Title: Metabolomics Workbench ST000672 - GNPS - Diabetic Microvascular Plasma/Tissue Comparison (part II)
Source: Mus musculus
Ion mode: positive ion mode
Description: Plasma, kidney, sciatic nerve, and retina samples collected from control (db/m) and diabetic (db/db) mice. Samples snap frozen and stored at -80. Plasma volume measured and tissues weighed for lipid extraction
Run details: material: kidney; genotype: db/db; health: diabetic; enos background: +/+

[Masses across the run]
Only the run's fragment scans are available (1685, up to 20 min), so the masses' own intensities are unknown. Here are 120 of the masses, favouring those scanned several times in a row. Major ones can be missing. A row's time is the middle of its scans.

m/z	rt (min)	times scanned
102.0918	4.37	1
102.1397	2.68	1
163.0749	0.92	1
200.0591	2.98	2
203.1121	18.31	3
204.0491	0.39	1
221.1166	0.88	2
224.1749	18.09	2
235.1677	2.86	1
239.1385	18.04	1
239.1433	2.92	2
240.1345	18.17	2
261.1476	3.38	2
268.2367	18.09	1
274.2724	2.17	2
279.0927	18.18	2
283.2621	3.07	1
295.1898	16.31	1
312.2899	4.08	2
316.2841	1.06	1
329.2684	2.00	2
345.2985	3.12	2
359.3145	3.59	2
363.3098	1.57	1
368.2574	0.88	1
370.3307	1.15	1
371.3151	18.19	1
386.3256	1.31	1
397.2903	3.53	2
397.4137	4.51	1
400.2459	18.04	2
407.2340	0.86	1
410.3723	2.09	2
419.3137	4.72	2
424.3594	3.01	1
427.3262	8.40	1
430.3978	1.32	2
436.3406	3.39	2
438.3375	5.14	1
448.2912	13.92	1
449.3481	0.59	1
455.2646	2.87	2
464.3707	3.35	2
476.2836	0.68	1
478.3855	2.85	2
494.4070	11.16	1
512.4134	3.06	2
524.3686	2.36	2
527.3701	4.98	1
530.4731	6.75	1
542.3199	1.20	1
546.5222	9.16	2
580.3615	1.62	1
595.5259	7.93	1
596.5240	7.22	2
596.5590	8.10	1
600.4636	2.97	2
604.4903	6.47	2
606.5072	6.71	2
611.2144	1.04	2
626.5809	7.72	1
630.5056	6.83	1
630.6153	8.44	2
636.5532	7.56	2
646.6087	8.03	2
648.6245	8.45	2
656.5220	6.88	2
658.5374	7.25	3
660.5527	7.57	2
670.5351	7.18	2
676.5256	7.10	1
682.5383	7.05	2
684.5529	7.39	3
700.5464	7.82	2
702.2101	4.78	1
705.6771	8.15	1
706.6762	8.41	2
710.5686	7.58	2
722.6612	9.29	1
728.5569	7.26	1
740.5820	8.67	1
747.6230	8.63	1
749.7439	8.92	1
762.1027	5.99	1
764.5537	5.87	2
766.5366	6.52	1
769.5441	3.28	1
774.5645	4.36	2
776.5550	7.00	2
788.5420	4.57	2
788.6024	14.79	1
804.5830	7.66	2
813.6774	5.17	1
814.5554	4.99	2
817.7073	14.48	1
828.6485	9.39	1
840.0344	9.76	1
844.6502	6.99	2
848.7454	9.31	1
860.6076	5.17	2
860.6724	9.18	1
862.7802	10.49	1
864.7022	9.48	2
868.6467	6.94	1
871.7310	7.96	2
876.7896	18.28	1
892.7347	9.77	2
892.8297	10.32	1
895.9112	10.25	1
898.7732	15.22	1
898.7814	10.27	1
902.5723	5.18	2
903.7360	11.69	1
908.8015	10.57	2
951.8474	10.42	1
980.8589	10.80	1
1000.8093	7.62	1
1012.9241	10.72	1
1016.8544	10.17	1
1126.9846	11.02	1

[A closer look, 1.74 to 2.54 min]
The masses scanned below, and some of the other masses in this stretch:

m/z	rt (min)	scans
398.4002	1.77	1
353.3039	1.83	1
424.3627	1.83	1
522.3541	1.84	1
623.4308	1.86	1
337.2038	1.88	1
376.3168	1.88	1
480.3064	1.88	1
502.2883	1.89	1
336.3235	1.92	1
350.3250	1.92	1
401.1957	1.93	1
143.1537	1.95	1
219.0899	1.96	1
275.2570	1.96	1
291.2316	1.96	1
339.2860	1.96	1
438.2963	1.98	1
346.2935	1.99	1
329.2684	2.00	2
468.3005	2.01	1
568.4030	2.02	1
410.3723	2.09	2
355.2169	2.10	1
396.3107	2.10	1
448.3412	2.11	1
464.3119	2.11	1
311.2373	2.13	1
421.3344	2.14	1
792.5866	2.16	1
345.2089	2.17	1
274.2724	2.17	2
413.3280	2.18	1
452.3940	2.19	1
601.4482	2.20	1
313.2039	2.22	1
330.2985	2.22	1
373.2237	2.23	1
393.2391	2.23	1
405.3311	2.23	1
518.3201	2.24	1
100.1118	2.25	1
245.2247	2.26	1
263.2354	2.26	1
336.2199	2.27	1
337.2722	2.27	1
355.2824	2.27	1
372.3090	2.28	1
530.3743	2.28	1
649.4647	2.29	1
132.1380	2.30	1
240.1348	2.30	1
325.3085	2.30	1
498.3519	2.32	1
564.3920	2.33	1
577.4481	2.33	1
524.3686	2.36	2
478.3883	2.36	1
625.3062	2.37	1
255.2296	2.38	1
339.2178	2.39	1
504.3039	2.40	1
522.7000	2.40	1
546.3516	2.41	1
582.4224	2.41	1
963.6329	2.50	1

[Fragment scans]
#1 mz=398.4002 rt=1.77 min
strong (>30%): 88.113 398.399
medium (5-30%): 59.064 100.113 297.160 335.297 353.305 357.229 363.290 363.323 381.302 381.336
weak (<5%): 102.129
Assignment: Best ion formula, uncertain: C25H52NO2+. A better scan would help confirm this. Confidence 0.69.
Peak assignments:
- 398.399 C25H52NO2+ (precursor)
- 100.113 C6H14N+
- 88.113 C5H14N+

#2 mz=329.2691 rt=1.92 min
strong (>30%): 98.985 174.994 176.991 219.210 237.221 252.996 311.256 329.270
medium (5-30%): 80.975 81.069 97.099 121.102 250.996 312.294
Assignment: The ion is C19H37O4+.

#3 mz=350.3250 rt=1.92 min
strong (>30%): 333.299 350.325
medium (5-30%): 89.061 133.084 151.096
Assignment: Best ion formula, uncertain: C19H44NO4+. A better scan would help confirm this. Confidence 0.61.
Peak assignments:
- 350.325 C19H44NO4+ (precursor)
- 333.299 C19H41O4+ (loss of NH3)
- 151.096 C6H15O4+ (loss of C13H29N)
Possible structures for C19H40O4 [M+NH4]+ (probability):
- 2-[2-(2-tridecoxyethoxy)ethoxy]ethanol, CCCCCCCCCCCCCOCCOCCOCCO 0.09
- 2-[2-[2-(11-methyldodecoxy)ethoxy]ethoxy]ethanol, CC(C)CCCCCCCCCCOCCOCCOCCO 0.03
- something else 0.88

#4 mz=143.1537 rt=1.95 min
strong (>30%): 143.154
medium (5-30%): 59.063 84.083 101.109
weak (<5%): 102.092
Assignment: Best ion formula, uncertain: C8H19N2+. Another ion of the same compound would help confirm this.

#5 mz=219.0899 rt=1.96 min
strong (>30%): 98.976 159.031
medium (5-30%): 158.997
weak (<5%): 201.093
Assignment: Reads as metal adduct ion. Confidence 0.71.

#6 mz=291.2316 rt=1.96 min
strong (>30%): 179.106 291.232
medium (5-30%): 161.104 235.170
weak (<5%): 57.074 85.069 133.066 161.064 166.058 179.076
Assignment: Tentative formulas, best first: C19H31O2+, score 0.67. Top candidate: [M+H]+ of C19H30O2. Assuming C19H31O2+: fragment formulas: 235.170 C15H23O2+, 179.106 C11H15O2+, 133.066 C9H9O+. Precursor loses C4H8 to 235.170.

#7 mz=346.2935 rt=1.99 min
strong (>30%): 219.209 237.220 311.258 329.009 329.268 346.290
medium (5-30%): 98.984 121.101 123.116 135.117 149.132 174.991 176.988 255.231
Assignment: Ion C19H40NO4+, likely [M+NH4]+ of C19H36O4; structure open. Confidence 0.96. Likely class: Glycerolipids.
Peak assignments:
- 329.268 C19H37O4+ (loss of NH3)
- 311.258 C19H35O3+ (loss of H2O + NH3)
- 255.231 C16H31O2+ (loss of C3H9NO2)
- 237.220 C16H29O+
- 219.209 C16H27+
- 149.132 C11H17+
- 135.117 C10H15+
- 121.101 C9H13+

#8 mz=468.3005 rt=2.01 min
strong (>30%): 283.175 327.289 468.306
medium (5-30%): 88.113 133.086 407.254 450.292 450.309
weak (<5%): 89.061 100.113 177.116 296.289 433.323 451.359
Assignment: Precursor loses H2O to 450.292. Low-mass fragments fit 88.113 C5H14N+.

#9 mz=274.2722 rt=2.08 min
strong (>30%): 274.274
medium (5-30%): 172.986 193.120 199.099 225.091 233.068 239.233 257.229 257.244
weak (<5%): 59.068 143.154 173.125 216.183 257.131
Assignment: Best ion formula, uncertain: C16H36NO2+.

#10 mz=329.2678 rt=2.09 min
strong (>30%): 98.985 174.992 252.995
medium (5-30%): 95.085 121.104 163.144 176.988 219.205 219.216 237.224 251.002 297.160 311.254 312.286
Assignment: Comes out with scan 7, and together they fit one molecule, C19H36O4, as [M+NH4]+ there and [M+H]+ here. Without that clue: Low-mass fragments fit 95.085 C7H11+.

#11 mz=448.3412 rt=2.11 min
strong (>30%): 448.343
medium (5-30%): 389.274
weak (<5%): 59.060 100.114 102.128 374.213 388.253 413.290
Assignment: Low-mass fragments fit 102.128 C6H16N+, 59.060 C2H7N2+.

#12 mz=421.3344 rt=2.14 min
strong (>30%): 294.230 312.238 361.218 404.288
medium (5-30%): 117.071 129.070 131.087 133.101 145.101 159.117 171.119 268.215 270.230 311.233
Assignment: Low-mass fragments fit 159.117 C12H15+, 145.101 C11H13+, 133.101 C10H13+, 129.070 C10H9+, 117.071 C9H9+.

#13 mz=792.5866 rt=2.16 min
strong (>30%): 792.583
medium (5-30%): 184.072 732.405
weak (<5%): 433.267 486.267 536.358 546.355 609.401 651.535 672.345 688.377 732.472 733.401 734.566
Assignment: ether phosphatidylcholine; PC O-38:6; C46H82NO7P; [M+H]+.
Peak assignments:
- 792.583 C46H83NO7P+ (precursor)
- 546.355 C28H53NO7P+

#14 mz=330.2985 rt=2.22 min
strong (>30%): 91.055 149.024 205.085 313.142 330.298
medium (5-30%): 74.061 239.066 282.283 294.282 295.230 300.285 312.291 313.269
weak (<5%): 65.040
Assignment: Best ion formula, uncertain: C19H40NO3+. This spectrum alone may not be enough to confirm it.

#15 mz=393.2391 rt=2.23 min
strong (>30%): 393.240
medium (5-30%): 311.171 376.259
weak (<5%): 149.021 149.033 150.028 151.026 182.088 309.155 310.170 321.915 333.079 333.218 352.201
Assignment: Precursor loses C2H4O2 to 333.218.

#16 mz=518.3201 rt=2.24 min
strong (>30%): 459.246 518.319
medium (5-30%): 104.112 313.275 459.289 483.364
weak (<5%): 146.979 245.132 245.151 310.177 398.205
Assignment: Ion C24H50NNaO7P+, likely [M+Na]+ of C24H50NO7P; structure open. Confidence 0.95.
Peak assignments:
- 518.319 C24H50NNaO7P+ (precursor)
- 459.289 C24H44O6P+
- 459.246 C21H41NaO7P+ (loss of C3H9N)
- 313.275 C19H37O3+
- 310.177 C13H29NO5P+

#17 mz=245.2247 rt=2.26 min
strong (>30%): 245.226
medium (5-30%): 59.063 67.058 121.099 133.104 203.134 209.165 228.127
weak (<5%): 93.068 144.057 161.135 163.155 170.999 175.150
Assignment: The ion is C18H29+. A better scan would help confirm this.

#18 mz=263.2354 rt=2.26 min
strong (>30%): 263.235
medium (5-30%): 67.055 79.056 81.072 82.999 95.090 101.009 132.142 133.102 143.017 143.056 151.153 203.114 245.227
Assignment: Best ion formula, uncertain: C18H31O+.

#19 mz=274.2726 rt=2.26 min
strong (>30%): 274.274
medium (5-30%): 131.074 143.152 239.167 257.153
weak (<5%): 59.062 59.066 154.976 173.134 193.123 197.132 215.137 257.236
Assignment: Best ion formula, uncertain: C16H36NO2+.

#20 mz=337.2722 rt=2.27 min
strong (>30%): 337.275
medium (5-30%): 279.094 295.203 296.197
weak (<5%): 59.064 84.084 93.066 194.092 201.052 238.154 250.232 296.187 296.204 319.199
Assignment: Unassigned.

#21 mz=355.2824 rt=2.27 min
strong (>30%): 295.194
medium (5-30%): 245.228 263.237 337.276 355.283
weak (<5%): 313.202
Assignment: Best ion formula, uncertain: C21H39O4+. A better scan would help confirm this. Some main peaks are unassigned, so the spectrum may be mixed.

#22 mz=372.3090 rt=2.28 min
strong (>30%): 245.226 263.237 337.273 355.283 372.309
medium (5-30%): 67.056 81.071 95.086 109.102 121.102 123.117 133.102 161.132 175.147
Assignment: The ion is C21H42NO4+. Confidence 1.00. Likely class: Fatty Acyls.
Peak assignments:
- 372.309 C21H42NO4+ (precursor)
- 355.283 C21H39O4+ (loss of NH3)
- 337.273 C21H37O3+ (loss of H2O + NH3)
- 263.237 C18H31O+
- 245.226 C18H29+
- 175.147 C13H19+
- 161.132 C12H17+
- 123.117 C9H15+
- 121.102 C9H13+
- 109.102 C8H13+
- 95.086 C7H11+

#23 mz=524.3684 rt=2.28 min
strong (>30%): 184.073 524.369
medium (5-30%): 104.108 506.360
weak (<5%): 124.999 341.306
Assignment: Fragments are those of a lysophosphatidylcholine. Mass fits LPC 18:0, C26H54NO7P, as [M+H]+.
Peak assignments:
- 524.369 C26H55NO7P+ (precursor)
- 506.360 C26H53NO6P+ (loss of H2O)
- 341.306 C21H41O3+ (loss of C5H14NO4P)
- 184.073 C5H15NO4P+
- 124.999 C2H6O4P+

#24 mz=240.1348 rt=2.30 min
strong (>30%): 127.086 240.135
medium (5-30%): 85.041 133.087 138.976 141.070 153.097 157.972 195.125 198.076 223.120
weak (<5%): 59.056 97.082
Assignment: Low-mass fragments fit 133.087 C6H13O3+.

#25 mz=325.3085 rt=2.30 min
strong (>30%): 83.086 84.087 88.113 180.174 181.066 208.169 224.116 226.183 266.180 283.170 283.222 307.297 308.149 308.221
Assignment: Low-mass fragments fit 83.086 C6H11+.

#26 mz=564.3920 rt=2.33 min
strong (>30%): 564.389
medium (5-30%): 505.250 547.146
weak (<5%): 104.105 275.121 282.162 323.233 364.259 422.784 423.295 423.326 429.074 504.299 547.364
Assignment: Unassigned.

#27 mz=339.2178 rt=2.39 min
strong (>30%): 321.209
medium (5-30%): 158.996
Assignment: Reads as metal adduct ion. Confidence 0.65.

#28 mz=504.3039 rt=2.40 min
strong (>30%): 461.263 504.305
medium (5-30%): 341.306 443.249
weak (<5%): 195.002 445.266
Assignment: C23H48NO7P, seen as [M+Na]+: LPE 18:0. The spectrum gives chain length, not branching or attachment site.
Peak assignments:
- 504.305 C23H48NNaO7P+ (precursor)
- 461.263 C21H43NaO7P+ (loss of C2H5N)
- 341.306 C21H41O3+ (loss of C2H7NNaO4P)
- 195.002 C3H9NaO6P+

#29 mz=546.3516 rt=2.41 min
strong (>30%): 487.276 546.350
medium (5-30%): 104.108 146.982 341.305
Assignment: Elutes with scan 23, and the two masses fit one molecule, C26H54NO7P, as [M+H]+ there and [M+Na]+ here. LPC 18:0, C26H54NO7P, [M+Na]+ (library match). The spectrum gives chain length, not branching or attachment site.
Peak assignments:
- 546.350 C26H54NNaO7P+ (precursor)
- 487.276 C23H45NaO7P+ (loss of C3H9N)
- 341.305 C21H41O3+
- 146.982 C2H5NaO4P+

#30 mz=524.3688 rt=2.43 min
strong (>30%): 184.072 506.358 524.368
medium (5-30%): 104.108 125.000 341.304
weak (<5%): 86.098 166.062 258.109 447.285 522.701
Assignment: Level 3: LPC 18:0 | C26H54NO7P | [M+H]+.
Peak assignments:
- 524.368 C26H55NO7P+ (precursor)
- 506.358 C26H53NO6P+ (loss of H2O)
- 447.285 C23H44O6P+
- 341.304 C21H41O3+ (loss of C5H14NO4P)
- 258.109 C8H21NO6P+
- 184.072 C5H15NO4P+
- 166.062 C5H13NO3P+
- 125.000 C2H6O4P+
- 104.108 C5H14NO+

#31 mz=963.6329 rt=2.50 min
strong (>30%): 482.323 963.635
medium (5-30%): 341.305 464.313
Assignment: The ion is C46H97N2O14P2+. Confidence 0.95. Likely class: Glycerophospholipids.
Peak assignments:
- 963.635 C46H97N2O14P2+ (precursor)
- 341.305 C21H41O3+

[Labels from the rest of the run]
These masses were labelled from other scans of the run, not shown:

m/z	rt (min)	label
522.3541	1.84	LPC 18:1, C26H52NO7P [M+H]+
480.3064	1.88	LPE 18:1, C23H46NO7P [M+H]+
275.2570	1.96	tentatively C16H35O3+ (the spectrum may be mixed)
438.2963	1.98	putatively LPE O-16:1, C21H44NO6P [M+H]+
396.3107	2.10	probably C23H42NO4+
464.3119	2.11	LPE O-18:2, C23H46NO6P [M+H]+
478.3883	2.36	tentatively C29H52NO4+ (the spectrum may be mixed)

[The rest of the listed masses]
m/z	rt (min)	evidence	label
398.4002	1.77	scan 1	tentatively C25H52NO2+
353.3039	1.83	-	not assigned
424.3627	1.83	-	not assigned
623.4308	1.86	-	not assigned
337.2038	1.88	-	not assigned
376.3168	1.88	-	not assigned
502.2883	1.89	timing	probably [M+Na]+ of the molecule that gives 480.3064 (LPE 18:1)
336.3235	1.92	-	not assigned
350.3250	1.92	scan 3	tentatively C19H44NO4+
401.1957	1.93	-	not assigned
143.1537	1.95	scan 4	tentatively C8H19N2+
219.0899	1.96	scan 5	probably a metal adduct ion
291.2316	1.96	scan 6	not assigned
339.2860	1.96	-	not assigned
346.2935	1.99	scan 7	probably C19H36O4 [M+NH4]+
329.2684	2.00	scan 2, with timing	probably [M+H]+ of the molecule that gives 346.2935 (C19H36O4)
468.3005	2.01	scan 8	not assigned
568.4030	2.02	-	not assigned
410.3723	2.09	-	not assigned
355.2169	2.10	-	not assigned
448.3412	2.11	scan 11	not assigned
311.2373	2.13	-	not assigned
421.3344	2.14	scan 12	not assigned
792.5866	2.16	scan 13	PC O-38:6, C46H82NO7P [M+H]+
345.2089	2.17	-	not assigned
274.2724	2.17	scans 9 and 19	tentatively C16H36NO2+
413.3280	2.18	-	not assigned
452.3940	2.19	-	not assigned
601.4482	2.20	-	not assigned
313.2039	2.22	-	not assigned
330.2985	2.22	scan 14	tentatively C19H40NO3+
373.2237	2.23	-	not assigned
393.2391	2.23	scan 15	not assigned
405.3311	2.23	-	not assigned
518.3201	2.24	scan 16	probably C24H50NO7P [M+Na]+
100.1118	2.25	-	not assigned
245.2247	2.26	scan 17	probably C18H29+
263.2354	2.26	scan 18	tentatively C18H31O+
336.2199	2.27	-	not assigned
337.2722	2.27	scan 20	not assigned
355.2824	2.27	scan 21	tentatively C21H39O4+ (the spectrum may be mixed)
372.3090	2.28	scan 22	C21H42NO4+
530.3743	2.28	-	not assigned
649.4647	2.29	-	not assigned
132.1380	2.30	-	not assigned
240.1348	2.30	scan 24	not assigned
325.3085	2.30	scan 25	not assigned
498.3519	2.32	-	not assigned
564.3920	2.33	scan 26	not assigned
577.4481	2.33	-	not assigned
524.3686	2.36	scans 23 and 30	LPC 18:0, C26H54NO7P [M+H]+
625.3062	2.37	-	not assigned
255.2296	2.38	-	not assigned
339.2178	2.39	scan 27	probably a metal adduct ion
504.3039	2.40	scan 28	putatively LPE 18:0, C23H48NO7P [M+Na]+
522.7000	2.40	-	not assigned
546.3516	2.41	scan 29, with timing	probably [M+Na]+ of the molecule that gives 524.3686 (LPC 18:0)
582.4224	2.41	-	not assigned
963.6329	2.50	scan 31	C46H97N2O14P2+

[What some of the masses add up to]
- At 1.88 min, 2 masses probably come from one molecule, LPE 18:1 (C23H46NO7P): 480.3064 [M+H]+ and 502.2883 [M+Na]+.
- At 1.99 min, 2 masses probably come from one molecule, C19H36O4: 346.2935 [M+NH4]+ and 329.2684 [M+H]+.
- At 2.36 min, 2 masses probably come from one molecule, LPC 18:0 (C26H54NO7P): 524.3686 [M+H]+ and 546.3516 [M+Na]+.